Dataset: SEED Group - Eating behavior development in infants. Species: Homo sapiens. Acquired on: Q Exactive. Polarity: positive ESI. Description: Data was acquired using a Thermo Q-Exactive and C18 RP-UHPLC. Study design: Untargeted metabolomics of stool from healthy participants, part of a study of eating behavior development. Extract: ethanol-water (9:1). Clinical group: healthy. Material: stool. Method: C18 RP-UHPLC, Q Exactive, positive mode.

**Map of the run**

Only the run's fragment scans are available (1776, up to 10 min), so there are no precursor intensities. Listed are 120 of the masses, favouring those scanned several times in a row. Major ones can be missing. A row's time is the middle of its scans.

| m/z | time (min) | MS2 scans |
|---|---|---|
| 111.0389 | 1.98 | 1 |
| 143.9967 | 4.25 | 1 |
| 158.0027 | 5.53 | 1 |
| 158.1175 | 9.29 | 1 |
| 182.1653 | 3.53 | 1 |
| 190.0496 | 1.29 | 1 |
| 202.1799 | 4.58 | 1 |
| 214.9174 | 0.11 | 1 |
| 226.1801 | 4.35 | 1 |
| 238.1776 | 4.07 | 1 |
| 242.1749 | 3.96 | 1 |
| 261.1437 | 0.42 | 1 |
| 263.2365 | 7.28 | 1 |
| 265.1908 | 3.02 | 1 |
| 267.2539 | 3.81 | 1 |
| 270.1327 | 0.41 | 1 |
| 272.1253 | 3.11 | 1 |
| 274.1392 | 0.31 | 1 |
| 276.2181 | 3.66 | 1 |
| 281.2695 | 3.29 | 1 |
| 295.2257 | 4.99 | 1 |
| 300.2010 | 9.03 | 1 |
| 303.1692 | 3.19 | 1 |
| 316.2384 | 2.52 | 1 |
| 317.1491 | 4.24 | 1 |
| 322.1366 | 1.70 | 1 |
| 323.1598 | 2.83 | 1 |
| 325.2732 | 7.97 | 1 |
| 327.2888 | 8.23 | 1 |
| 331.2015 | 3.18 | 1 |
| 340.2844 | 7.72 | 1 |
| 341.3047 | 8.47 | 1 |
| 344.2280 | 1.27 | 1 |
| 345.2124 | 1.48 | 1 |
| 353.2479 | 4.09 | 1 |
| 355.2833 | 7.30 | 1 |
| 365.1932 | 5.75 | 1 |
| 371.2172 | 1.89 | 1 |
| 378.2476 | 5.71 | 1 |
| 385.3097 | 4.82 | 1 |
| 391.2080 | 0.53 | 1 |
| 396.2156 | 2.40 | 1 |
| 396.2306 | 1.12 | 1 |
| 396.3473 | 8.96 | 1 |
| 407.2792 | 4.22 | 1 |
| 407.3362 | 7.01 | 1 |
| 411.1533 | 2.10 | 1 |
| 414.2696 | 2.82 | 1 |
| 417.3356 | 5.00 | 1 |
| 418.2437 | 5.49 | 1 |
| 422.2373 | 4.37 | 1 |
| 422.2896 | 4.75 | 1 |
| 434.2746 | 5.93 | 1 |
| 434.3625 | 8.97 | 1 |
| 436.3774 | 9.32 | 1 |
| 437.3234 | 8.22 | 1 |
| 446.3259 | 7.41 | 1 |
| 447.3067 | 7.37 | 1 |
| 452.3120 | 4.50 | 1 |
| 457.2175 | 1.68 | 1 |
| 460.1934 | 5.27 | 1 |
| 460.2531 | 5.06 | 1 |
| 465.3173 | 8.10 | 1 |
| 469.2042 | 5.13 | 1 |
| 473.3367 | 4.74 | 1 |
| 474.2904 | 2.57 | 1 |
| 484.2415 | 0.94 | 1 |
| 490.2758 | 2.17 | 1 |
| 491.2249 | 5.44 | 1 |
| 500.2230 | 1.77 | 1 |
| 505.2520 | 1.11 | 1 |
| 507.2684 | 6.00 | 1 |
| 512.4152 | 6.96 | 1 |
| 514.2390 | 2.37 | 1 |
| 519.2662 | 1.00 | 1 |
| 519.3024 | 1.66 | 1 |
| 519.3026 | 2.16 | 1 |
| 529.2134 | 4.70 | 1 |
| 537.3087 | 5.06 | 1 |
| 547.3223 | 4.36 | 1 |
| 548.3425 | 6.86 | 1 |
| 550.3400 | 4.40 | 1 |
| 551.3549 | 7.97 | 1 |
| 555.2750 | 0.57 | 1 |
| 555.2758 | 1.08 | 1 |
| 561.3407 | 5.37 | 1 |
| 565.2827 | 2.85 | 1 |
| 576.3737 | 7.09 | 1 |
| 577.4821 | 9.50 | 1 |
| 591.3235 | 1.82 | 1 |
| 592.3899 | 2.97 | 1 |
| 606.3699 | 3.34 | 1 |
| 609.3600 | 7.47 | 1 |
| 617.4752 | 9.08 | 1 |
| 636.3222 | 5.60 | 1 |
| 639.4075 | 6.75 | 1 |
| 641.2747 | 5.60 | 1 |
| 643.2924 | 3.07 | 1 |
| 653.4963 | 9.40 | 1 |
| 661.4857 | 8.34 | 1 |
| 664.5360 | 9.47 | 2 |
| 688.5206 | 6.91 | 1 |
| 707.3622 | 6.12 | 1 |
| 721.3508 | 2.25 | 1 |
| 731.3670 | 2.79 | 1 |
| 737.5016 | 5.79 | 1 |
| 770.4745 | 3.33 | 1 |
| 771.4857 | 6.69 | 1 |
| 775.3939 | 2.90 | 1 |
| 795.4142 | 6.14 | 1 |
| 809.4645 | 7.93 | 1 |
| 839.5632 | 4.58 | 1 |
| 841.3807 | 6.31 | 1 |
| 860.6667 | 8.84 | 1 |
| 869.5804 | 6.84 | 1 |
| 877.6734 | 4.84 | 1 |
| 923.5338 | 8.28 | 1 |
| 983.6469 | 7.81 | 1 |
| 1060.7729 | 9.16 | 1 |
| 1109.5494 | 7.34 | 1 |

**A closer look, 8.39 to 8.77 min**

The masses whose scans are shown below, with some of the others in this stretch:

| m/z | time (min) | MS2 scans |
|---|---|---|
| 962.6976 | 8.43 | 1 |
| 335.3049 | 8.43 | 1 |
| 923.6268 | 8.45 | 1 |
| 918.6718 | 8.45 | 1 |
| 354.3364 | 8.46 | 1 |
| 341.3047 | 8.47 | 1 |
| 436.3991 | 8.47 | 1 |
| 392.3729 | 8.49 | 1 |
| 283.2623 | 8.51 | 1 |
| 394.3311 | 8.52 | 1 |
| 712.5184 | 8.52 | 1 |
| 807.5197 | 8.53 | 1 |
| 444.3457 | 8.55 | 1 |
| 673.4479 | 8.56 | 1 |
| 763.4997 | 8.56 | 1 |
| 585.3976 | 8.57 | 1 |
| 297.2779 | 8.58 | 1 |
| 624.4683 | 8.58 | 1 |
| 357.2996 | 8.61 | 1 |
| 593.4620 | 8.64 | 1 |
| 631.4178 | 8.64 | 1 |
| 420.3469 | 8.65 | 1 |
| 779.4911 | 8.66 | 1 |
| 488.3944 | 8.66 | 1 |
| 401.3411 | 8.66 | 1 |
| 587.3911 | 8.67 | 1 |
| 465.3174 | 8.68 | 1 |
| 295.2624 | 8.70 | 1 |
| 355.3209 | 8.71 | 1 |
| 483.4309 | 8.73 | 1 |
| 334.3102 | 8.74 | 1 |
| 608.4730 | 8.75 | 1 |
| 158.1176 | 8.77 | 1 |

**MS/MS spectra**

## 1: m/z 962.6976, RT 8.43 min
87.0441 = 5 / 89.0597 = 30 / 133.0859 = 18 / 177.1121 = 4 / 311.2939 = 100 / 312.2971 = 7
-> Ion C48H100NO17+, likely [M+NH4]+ of C48H96O17; structure open. (p = 0.93).
Peak assignments: 311.2939 = C20H39O2+; 177.1121 = C8H17O4+; 133.0859 = C6H13O3+; 89.0597 = C4H9O2+; 87.0441 = C4H7O2+
Candidates for C48H96O17 [M+NH4]+, with the chance of each: CCCCCCCCCCCCCCCCCC(=O)OCCOCCOCCOCCOCCOCCOCCOCCOCCOCCOCCOCCOCCOCCOCCO (in silico), p=20%; something else, p=80%

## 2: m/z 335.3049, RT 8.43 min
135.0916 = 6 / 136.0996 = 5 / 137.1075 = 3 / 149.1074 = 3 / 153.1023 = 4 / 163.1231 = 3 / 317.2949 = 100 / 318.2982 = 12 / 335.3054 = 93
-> Ion C21H39N2O+, likely [M+H]+ of C21H38N2O; structure open. (p = 0.96).
Peak assignments: 335.3054 = C21H39N2O+ (precursor); 317.2949 = C21H37N2+ (H2O lost); 153.1023 = C8H13N2O+; 135.0916 = C8H11N2+

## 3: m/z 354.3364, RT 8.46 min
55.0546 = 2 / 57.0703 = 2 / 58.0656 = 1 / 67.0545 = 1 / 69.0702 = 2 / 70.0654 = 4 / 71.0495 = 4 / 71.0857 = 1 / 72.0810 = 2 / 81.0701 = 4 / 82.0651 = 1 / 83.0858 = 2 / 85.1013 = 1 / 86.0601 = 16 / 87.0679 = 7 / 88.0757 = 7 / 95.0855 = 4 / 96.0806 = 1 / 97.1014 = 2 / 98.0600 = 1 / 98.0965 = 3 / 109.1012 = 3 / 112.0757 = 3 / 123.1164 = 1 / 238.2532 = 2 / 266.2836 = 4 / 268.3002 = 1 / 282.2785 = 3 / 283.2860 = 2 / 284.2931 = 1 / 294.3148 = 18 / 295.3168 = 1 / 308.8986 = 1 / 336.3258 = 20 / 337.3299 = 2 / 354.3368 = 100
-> Ion C22H44NO2+, likely [M+H]+ of C22H43NO2; structure open. (p = 0.70).
Peak assignments: 354.3368 = C22H44NO2+ (precursor); 336.3258 = C22H42NO+ (H2O lost); 294.3148 = C20H40N+ (C2H4O2 lost); 282.2785 = C18H36NO+ (C4H8O lost); 268.3002 = C18H38N+ (C4H6O2 lost); 266.2836 = C18H36N+ (C4H8O2 lost); 238.2532 = C16H32N+; 123.1164 = C9H15+; 112.0757 = C6H10NO+; 109.1012 = C8H13+; 98.0965 = C6H12N+; 98.0600 = C5H8NO+; 97.1014 = C7H13+; 95.0855 = C7H11+; 88.0757 = C4H10NO+; 86.0601 = C4H8NO+; 83.0858 = C6H11+; 81.0701 = C6H9+; 72.0810 = C4H10N+; 71.0857 = C5H11+; 71.0495 = C4H7O+; 70.0654 = C4H8N+; 69.0702 = C5H9+; 67.0545 = C5H7+; 57.0703 = C4H9+; 55.0546 = C4H7+

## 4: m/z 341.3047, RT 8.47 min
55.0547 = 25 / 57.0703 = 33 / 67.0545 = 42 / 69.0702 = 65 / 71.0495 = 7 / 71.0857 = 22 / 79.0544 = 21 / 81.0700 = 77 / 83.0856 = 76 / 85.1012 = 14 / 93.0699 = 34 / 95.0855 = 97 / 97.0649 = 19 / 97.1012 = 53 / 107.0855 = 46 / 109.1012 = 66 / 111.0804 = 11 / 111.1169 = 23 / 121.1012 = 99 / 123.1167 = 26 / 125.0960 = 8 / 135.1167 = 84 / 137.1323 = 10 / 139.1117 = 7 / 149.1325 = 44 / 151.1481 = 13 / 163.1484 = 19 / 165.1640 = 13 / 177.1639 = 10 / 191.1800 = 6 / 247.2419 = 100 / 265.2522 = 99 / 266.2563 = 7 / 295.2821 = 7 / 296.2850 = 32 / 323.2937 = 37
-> Composition C21H41O3+; not identified further. (p = 1.00). Class: Fatty Acyls.
Peak assignments: 323.2937 = C21H39O2+ (H2O lost); 265.2522 = C18H33O+ (C3H8O2 lost); 247.2419 = C18H31+; 177.1639 = C13H21+; 165.1640 = C12H21+; 163.1484 = C12H19+; 151.1481 = C11H19+; 149.1325 = C11H17+; 139.1117 = C9H15O+; 137.1323 = C10H17+; 135.1167 = C10H15+; 125.0960 = C8H13O+; 123.1167 = C9H15+; 121.1012 = C9H13+; 111.1169 = C8H15+; 111.0804 = C7H11O+; 109.1012 = C8H13+; 107.0855 = C8H11+; 97.1012 = C7H13+; 97.0649 = C6H9O+; 95.0855 = C7H11+; 93.0699 = C7H9+; 85.1012 = C6H13+; 83.0856 = C6H11+; 81.0700 = C6H9+; 79.0544 = C6H7+; 71.0857 = C5H11+; 71.0495 = C4H7O+; 69.0702 = C5H9+; 67.0545 = C5H7+; 57.0703 = C4H9+; 55.0547 = C4H7+

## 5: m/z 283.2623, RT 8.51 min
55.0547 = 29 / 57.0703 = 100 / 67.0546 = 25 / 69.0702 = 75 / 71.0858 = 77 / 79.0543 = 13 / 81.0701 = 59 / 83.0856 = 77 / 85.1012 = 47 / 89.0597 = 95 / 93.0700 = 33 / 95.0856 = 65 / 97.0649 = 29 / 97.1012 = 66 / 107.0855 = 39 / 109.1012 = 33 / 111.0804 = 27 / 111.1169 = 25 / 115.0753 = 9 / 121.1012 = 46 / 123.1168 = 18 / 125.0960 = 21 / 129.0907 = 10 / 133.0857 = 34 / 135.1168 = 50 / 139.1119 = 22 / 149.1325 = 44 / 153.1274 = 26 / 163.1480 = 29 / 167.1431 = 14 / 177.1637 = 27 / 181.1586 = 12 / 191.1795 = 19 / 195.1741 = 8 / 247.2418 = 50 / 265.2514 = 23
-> Composition C18H35O2+; not identified further. (p = 1.00). Class: Fatty Acyls.
Peak assignments: 265.2514 = C18H33O+ (H2O lost); 247.2418 = C18H31+ (2 H2O lost); 195.1741 = C13H23O+ (C5H12O lost); 181.1586 = C12H21O+; 167.1431 = C11H19O+; 153.1274 = C10H17O+; 149.1325 = C11H17+; 139.1119 = C9H15O+; 135.1168 = C10H15+; 129.0907 = C7H13O2+; 125.0960 = C8H13O+; 123.1168 = C9H15+; 121.1012 = C9H13+; 115.0753 = C6H11O2+; 111.1169 = C8H15+; 111.0804 = C7H11O+; 109.1012 = C8H13+; 107.0855 = C8H11+; 97.1012 = C7H13+; 97.0649 = C6H9O+; 95.0856 = C7H11+; 93.0700 = C7H9+; 85.1012 = C6H13+; 83.0856 = C6H11+; 81.0701 = C6H9+; 79.0543 = C6H7+; 71.0858 = C5H11+; 69.0702 = C5H9+; 67.0546 = C5H7+; 57.0703 = C4H9+; 55.0547 = C4H7+

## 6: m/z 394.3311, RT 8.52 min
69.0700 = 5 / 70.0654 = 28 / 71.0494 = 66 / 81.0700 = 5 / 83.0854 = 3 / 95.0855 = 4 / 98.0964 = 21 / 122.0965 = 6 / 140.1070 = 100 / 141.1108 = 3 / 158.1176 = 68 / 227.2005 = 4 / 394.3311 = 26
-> Composition C24H44NO3+; not identified further. (p = 0.90).
Peak assignments: 394.3311 = C24H44NO3+ (precursor); 158.1176 = C8H16NO2+; 140.1070 = C8H14NO+; 122.0965 = C8H12N+; 98.0964 = C6H12N+; 95.0855 = C7H11+; 81.0700 = C6H9+; 71.0494 = C4H7O+; 70.0654 = C4H8N+; 69.0700 = C5H9+

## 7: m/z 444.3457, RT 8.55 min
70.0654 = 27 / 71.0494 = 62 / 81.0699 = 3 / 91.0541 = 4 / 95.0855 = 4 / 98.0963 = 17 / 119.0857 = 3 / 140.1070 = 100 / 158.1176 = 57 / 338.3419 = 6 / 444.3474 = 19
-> Ion formula probably C28H46NO3+. (p = 0.77).
Peak assignments: 444.3474 = C28H46NO3+ (precursor); 158.1176 = C8H16NO2+; 140.1070 = C8H14NO+; 98.0963 = C6H12N+; 91.0541 = C7H7+; 71.0494 = C4H7O+; 70.0654 = C4H8N+
Candidates for C28H45NO3 [M+H]+, with the chance of each: Puqienine b, CC1=C2CC3C(CC(=O)C4CC(O)CCC43C)C2CCC1C(C)C1C(O)CC(C)CN1C, p=14%; something else, p=86%

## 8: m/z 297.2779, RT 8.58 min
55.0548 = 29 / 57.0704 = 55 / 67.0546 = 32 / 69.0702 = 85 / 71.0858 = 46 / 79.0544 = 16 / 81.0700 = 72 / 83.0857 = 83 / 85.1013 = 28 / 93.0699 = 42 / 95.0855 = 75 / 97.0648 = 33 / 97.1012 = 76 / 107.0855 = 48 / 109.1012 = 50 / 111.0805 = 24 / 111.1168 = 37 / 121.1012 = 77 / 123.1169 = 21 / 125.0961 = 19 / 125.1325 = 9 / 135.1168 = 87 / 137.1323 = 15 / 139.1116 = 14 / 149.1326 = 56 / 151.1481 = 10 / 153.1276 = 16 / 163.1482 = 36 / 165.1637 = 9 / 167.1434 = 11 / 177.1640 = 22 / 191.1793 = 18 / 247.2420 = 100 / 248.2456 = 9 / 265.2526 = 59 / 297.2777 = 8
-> Composition C19H37O2+; not identified further. (p = 1.00). Class: Fatty Acyls.
Peak assignments: 297.2777 = C19H37O2+ (precursor); 265.2526 = C18H33O+ (CH4O lost); 247.2420 = C18H31+; 167.1434 = C11H19O+; 165.1637 = C12H21+; 163.1482 = C12H19+; 153.1276 = C10H17O+; 151.1481 = C11H19+; 149.1326 = C11H17+; 139.1116 = C9H15O+; 137.1323 = C10H17+; 135.1168 = C10H15+; 125.1325 = C9H17+; 125.0961 = C8H13O+; 123.1169 = C9H15+; 121.1012 = C9H13+; 111.1168 = C8H15+; 111.0805 = C7H11O+; 109.1012 = C8H13+; 107.0855 = C8H11+; 97.1012 = C7H13+; 97.0648 = C6H9O+; 95.0855 = C7H11+; 93.0699 = C7H9+; 85.1013 = C6H13+; 83.0857 = C6H11+; 81.0700 = C6H9+; 79.0544 = C6H7+; 71.0858 = C5H11+; 69.0702 = C5H9+; 67.0546 = C5H7+; 57.0704 = C4H9+; 55.0548 = C4H7+

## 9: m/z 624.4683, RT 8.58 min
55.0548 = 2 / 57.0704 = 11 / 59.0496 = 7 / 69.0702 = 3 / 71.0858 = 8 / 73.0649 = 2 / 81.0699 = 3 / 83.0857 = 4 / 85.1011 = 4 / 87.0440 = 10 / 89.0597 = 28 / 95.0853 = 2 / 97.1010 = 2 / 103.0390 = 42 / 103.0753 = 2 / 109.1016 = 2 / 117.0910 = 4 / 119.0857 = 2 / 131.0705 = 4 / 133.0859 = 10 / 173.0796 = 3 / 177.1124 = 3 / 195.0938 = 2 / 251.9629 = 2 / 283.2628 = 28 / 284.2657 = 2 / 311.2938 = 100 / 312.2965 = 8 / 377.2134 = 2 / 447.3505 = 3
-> Ion C32H66NO10+, likely [M+NH4]+ of C32H62O10; structure open. (p = 0.94). Class: Carboxylic acids and derivatives.
Peak assignments: 311.2938 = C20H39O2+; 283.2628 = C18H35O2+; 133.0859 = C6H13O3+; 131.0705 = C6H11O3+; 103.0390 = C4H7O3+; 89.0597 = C4H9O2+; 87.0440 = C4H7O2+; 85.1011 = C6H13+; 71.0858 = C5H11+; 59.0496 = C3H7O+; 57.0704 = C4H9+

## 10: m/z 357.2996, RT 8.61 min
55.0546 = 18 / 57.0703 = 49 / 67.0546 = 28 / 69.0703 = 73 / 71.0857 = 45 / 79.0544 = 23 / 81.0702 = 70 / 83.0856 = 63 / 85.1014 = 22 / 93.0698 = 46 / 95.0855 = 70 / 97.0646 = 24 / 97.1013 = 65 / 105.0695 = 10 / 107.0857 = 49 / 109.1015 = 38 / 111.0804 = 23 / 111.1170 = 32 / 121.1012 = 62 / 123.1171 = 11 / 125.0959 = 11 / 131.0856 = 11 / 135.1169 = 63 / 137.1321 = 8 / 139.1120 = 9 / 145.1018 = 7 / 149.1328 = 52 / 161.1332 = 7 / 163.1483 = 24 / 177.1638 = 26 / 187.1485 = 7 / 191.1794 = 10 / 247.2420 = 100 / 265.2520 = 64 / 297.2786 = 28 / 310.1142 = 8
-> [M+H]+ of MG 18:1, C21H40O4. (p = 0.96).
Peak assignments: 297.2786 = C19H37O2+ (C2H4O2 lost); 265.2520 = C18H33O+ (C3H8O3 lost); 247.2420 = C18H31+; 191.1794 = C14H23+; 187.1485 = C14H19+; 177.1638 = C13H21+; 163.1483 = C12H19+; 161.1332 = C12H17+; 149.1328 = C11H17+; 145.1018 = C11H13+; 139.1120 = C9H15O+; 137.1321 = C10H17+; 135.1169 = C10H15+; 131.0856 = C10H11+; 125.0959 = C8H13O+; 123.1171 = C9H15+; 121.1012 = C9H13+; 111.1170 = C8H15+; 111.0804 = C7H11O+; 109.1015 = C8H13+; 107.0857 = C8H11+; 105.0695 = C8H9+; 97.1013 = C7H13+; 97.0646 = C6H9O+; 95.0855 = C7H11+; 93.0698 = C7H9+; 85.1014 = C6H13+; 83.0856 = C6H11+; 81.0702 = C6H9+; 79.0544 = C6H7+; 71.0857 = C5H11+; 69.0703 = C5H9+; 67.0546 = C5H7+; 57.0703 = C4H9+; 55.0546 = C4H7+

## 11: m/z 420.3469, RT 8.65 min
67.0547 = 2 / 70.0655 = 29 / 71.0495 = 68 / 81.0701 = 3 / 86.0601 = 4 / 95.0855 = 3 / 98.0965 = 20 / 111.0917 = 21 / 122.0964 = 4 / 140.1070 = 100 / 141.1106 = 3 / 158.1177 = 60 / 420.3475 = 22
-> Composition C26H46NO3+; not identified further. (p = 1.00).
Peak assignments: 420.3475 = C26H46NO3+ (precursor); 158.1177 = C8H16NO2+; 140.1070 = C8H14NO+; 122.0964 = C8H12N+; 98.0965 = C6H12N+; 71.0495 = C4H7O+; 70.0655 = C4H8N+

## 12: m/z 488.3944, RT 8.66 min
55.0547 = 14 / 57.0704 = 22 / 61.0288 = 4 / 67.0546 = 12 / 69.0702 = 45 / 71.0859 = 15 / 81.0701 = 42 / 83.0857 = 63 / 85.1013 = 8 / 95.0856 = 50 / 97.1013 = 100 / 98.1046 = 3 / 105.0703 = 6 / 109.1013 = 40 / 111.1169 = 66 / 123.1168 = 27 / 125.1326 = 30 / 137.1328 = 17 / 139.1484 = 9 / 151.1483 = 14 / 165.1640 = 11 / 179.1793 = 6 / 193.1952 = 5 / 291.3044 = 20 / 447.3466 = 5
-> Ion C27H54NO6+, likely [M+NH4]+ of C27H50O6; structure open. (p = 0.98).
Peak assignments: 291.3044 = C21H39+; 193.1952 = C14H25+; 179.1793 = C13H23+; 165.1640 = C12H21+; 151.1483 = C11H19+; 139.1484 = C10H19+; 137.1328 = C10H17+; 125.1326 = C9H17+; 123.1168 = C9H15+; 111.1169 = C8H15+; 109.1013 = C8H13+; 105.0703 = C8H9+; 97.1013 = C7H13+; 95.0856 = C7H11+; 85.1013 = C6H13+; 83.0857 = C6H11+; 81.0701 = C6H9+; 71.0859 = C5H11+; 69.0702 = C5H9+; 67.0546 = C5H7+; 61.0288 = C2H5O2+; 57.0704 = C4H9+; 55.0547 = C4H7+

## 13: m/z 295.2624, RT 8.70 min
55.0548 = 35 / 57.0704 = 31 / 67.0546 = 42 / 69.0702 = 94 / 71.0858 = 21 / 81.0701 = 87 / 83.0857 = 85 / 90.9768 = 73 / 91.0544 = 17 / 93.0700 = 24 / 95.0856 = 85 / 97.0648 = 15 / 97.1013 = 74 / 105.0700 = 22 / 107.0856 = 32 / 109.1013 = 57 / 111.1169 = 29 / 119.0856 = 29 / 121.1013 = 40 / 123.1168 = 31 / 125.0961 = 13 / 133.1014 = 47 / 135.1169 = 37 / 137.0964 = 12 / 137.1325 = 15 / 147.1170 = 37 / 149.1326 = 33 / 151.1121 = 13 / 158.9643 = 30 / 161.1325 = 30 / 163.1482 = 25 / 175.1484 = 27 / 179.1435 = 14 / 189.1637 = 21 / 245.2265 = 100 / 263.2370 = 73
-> [M+H-H2O]+ of FA 18:1;O methyl ester, C19H36O3; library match, given at the level the spectrum supports. The places of the oxygens and of any double bond are not determined.
Peak assignments: 263.2370 = C18H31O+ (CH4O lost); 245.2265 = C18H29+; 179.1435 = C12H19O+; 163.1482 = C12H19+; 161.1325 = C12H17+; 151.1121 = C10H15O+; 149.1326 = C11H17+; 147.1170 = C11H15+; 137.1325 = C10H17+; 137.0964 = C9H13O+; 135.1169 = C10H15+; 133.1014 = C10H13+; 125.0961 = C8H13O+; 123.1168 = C9H15+; 121.1013 = C9H13+; 119.0856 = C9H11+; 111.1169 = C8H15+; 109.1013 = C8H13+; 107.0856 = C8H11+; 105.0700 = C8H9+; 97.1013 = C7H13+; 97.0648 = C6H9O+; 95.0856 = C7H11+; 93.0700 = C7H9+; 91.0544 = C7H7+; 83.0857 = C6H11+; 81.0701 = C6H9+; 71.0858 = C5H11+; 69.0702 = C5H9+; 67.0546 = C5H7+; 57.0704 = C4H9+; 55.0548 = C4H7+

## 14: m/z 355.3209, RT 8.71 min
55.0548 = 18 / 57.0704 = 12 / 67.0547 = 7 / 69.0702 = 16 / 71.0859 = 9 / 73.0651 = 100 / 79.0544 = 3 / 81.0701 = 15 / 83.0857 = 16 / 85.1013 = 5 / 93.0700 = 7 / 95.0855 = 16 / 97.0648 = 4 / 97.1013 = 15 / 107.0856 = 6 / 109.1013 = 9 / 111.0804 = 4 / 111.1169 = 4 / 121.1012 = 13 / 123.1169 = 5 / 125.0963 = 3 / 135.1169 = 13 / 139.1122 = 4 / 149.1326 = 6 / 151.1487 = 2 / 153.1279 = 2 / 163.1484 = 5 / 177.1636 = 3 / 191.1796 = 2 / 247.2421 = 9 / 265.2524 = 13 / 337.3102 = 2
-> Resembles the [M+H-H2O]+ spectrum of MG 18:1 (m/z 339.2894); the precursor differs by +CH4. That gives C22H43O3+. Treat the relationship as a lead only.
Peak assignments: 265.2524 = C18H33O+ (C4H10O2 lost); 177.1636 = C13H21+; 163.1484 = C12H19+; 151.1487 = C11H19+; 149.1326 = C11H17+; 139.1122 = C9H15O+; 135.1169 = C10H15+; 125.0963 = C8H13O+; 123.1169 = C9H15+; 121.1012 = C9H13+; 111.1169 = C8H15+; 111.0804 = C7H11O+; 109.1013 = C8H13+; 107.0856 = C8H11+; 97.1013 = C7H13+; 97.0648 = C6H9O+; 95.0855 = C7H11+; 93.0700 = C7H9+; 85.1013 = C6H13+; 83.0857 = C6H11+; 81.0701 = C6H9+; 79.0544 = C6H7+; 73.0651 = C4H9O+; 71.0859 = C5H11+; 69.0702 = C5H9+; 67.0547 = C5H7+; 57.0704 = C4H9+; 55.0548 = C4H7+

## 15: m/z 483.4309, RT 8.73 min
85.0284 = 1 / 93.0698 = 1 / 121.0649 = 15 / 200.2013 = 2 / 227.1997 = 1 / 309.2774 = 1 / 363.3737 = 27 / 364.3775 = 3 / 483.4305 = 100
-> Ion formula probably C32H55N2O+. (p = 0.80).
Peak assignments: 483.4305 = C32H55N2O+ (precursor); 363.3737 = C24H47N2+; 200.2013 = C12H26NO+; 121.0649 = C8H9O+

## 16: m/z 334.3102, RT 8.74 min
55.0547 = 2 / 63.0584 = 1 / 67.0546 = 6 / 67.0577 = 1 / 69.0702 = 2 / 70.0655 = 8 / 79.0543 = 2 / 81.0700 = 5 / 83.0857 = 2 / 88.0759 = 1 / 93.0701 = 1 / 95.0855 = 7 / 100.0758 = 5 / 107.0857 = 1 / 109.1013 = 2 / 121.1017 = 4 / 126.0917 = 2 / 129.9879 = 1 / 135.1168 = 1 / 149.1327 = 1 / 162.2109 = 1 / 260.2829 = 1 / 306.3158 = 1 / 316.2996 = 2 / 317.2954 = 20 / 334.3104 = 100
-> Composition C22H40NO+; not identified further. (p = 0.91).
Peak assignments: 334.3104 = C22H40NO+ (precursor); 316.2996 = C22H38N+ (H2O lost); 306.3158 = C21H40N+ (CO lost); 149.1327 = C11H17+; 135.1168 = C10H15+; 126.0917 = C7H12NO+; 121.1017 = C9H13+; 109.1013 = C8H13+; 107.0857 = C8H11+; 100.0758 = C5H10NO+; 95.0855 = C7H11+; 93.0701 = C7H9+; 88.0759 = C4H10NO+; 83.0857 = C6H11+; 81.0700 = C6H9+; 79.0543 = C6H7+; 70.0655 = C4H8N+; 69.0702 = C5H9+; 67.0546 = C5H7+; 55.0547 = C4H7+

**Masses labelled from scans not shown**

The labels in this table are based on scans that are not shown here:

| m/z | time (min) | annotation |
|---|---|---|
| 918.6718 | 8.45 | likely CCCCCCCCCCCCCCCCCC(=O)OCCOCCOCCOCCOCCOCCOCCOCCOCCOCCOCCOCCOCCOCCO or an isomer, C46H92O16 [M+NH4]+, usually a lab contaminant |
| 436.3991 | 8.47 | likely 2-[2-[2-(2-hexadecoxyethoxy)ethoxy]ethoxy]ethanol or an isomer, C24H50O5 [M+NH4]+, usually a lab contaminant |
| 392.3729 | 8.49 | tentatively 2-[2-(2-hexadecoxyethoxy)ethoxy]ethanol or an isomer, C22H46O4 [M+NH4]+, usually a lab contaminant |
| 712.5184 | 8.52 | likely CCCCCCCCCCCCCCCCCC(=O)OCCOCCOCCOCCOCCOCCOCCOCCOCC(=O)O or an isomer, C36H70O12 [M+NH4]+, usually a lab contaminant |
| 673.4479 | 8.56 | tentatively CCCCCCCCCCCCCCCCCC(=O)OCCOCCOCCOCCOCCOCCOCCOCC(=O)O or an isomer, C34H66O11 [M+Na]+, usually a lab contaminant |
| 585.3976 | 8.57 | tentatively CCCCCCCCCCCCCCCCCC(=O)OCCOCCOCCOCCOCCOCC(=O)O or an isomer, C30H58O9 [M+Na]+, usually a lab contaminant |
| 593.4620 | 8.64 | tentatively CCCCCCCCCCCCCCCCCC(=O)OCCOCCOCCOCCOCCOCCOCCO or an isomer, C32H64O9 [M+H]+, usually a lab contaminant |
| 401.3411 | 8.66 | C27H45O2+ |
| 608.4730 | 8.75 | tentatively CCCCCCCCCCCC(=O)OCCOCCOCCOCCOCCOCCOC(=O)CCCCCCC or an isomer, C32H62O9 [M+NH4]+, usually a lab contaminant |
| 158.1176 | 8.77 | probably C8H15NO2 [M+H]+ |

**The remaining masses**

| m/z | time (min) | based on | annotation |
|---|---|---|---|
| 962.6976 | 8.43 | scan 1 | probably C48H96O17 [M+NH4]+ |
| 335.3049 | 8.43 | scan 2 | probably C21H38N2O [M+H]+ |
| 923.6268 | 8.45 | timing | probably [M+Na]+ of the molecule that gives 918.6718 (C46H92O16), usually a lab contaminant |
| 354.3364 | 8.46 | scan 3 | probably C22H43NO2 [M+H]+ |
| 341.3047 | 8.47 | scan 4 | C21H41O3+ |
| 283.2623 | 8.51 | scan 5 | C18H35O2+ |
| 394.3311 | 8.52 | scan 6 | C24H44NO3+ |
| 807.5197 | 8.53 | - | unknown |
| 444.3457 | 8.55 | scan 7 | tentatively C28H46NO3+ |
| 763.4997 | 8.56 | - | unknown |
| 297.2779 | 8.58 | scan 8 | C19H37O2+ |
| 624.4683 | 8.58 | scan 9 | probably C32H62O10 [M+NH4]+ |
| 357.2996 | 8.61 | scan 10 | MG 18:1, C21H40O4 [M+H]+ |
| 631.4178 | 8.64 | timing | probably [M+K]+ of the molecule that gives 593.4620 (tentatively CCCCCCCCCCCCCCCCCC(=O)OCCOCCOCCOCCOCCOCCOCCO or an isomer), usually a lab contaminant |
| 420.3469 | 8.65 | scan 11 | C26H46NO3+ |
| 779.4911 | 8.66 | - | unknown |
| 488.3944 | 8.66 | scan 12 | probably C27H50O6 [M+NH4]+ |
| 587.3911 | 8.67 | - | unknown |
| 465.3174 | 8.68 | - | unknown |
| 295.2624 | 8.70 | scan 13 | putatively FA 18:1;O methyl ester, C19H36O3 [M+H-H2O]+ |
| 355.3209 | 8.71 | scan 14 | C22H43O3+ |
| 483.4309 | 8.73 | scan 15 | tentatively C32H55N2O+ |
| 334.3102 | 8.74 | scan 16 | C22H40NO+ |

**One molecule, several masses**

- At 8.45 min, 2 masses probably come from one molecule, likely CCCCCCCCCCCCCCCCCC(=O)OCCOCCOCCOCCOCCOCCOCCOCCOCCOCCOCCOCCOCCOCCO or an isomer (C46H92O16), usually a lab contaminant: 918.6718 [M+NH4]+ and 923.6268 [M+Na]+.
- At 8.64 min, 2 masses probably come from one molecule, tentatively CCCCCCCCCCCCCCCCCC(=O)OCCOCCOCCOCCOCCOCCOCCO or an isomer (C32H64O9), usually a lab contaminant: 593.4620 [M+H]+ and 631.4178 [M+K]+.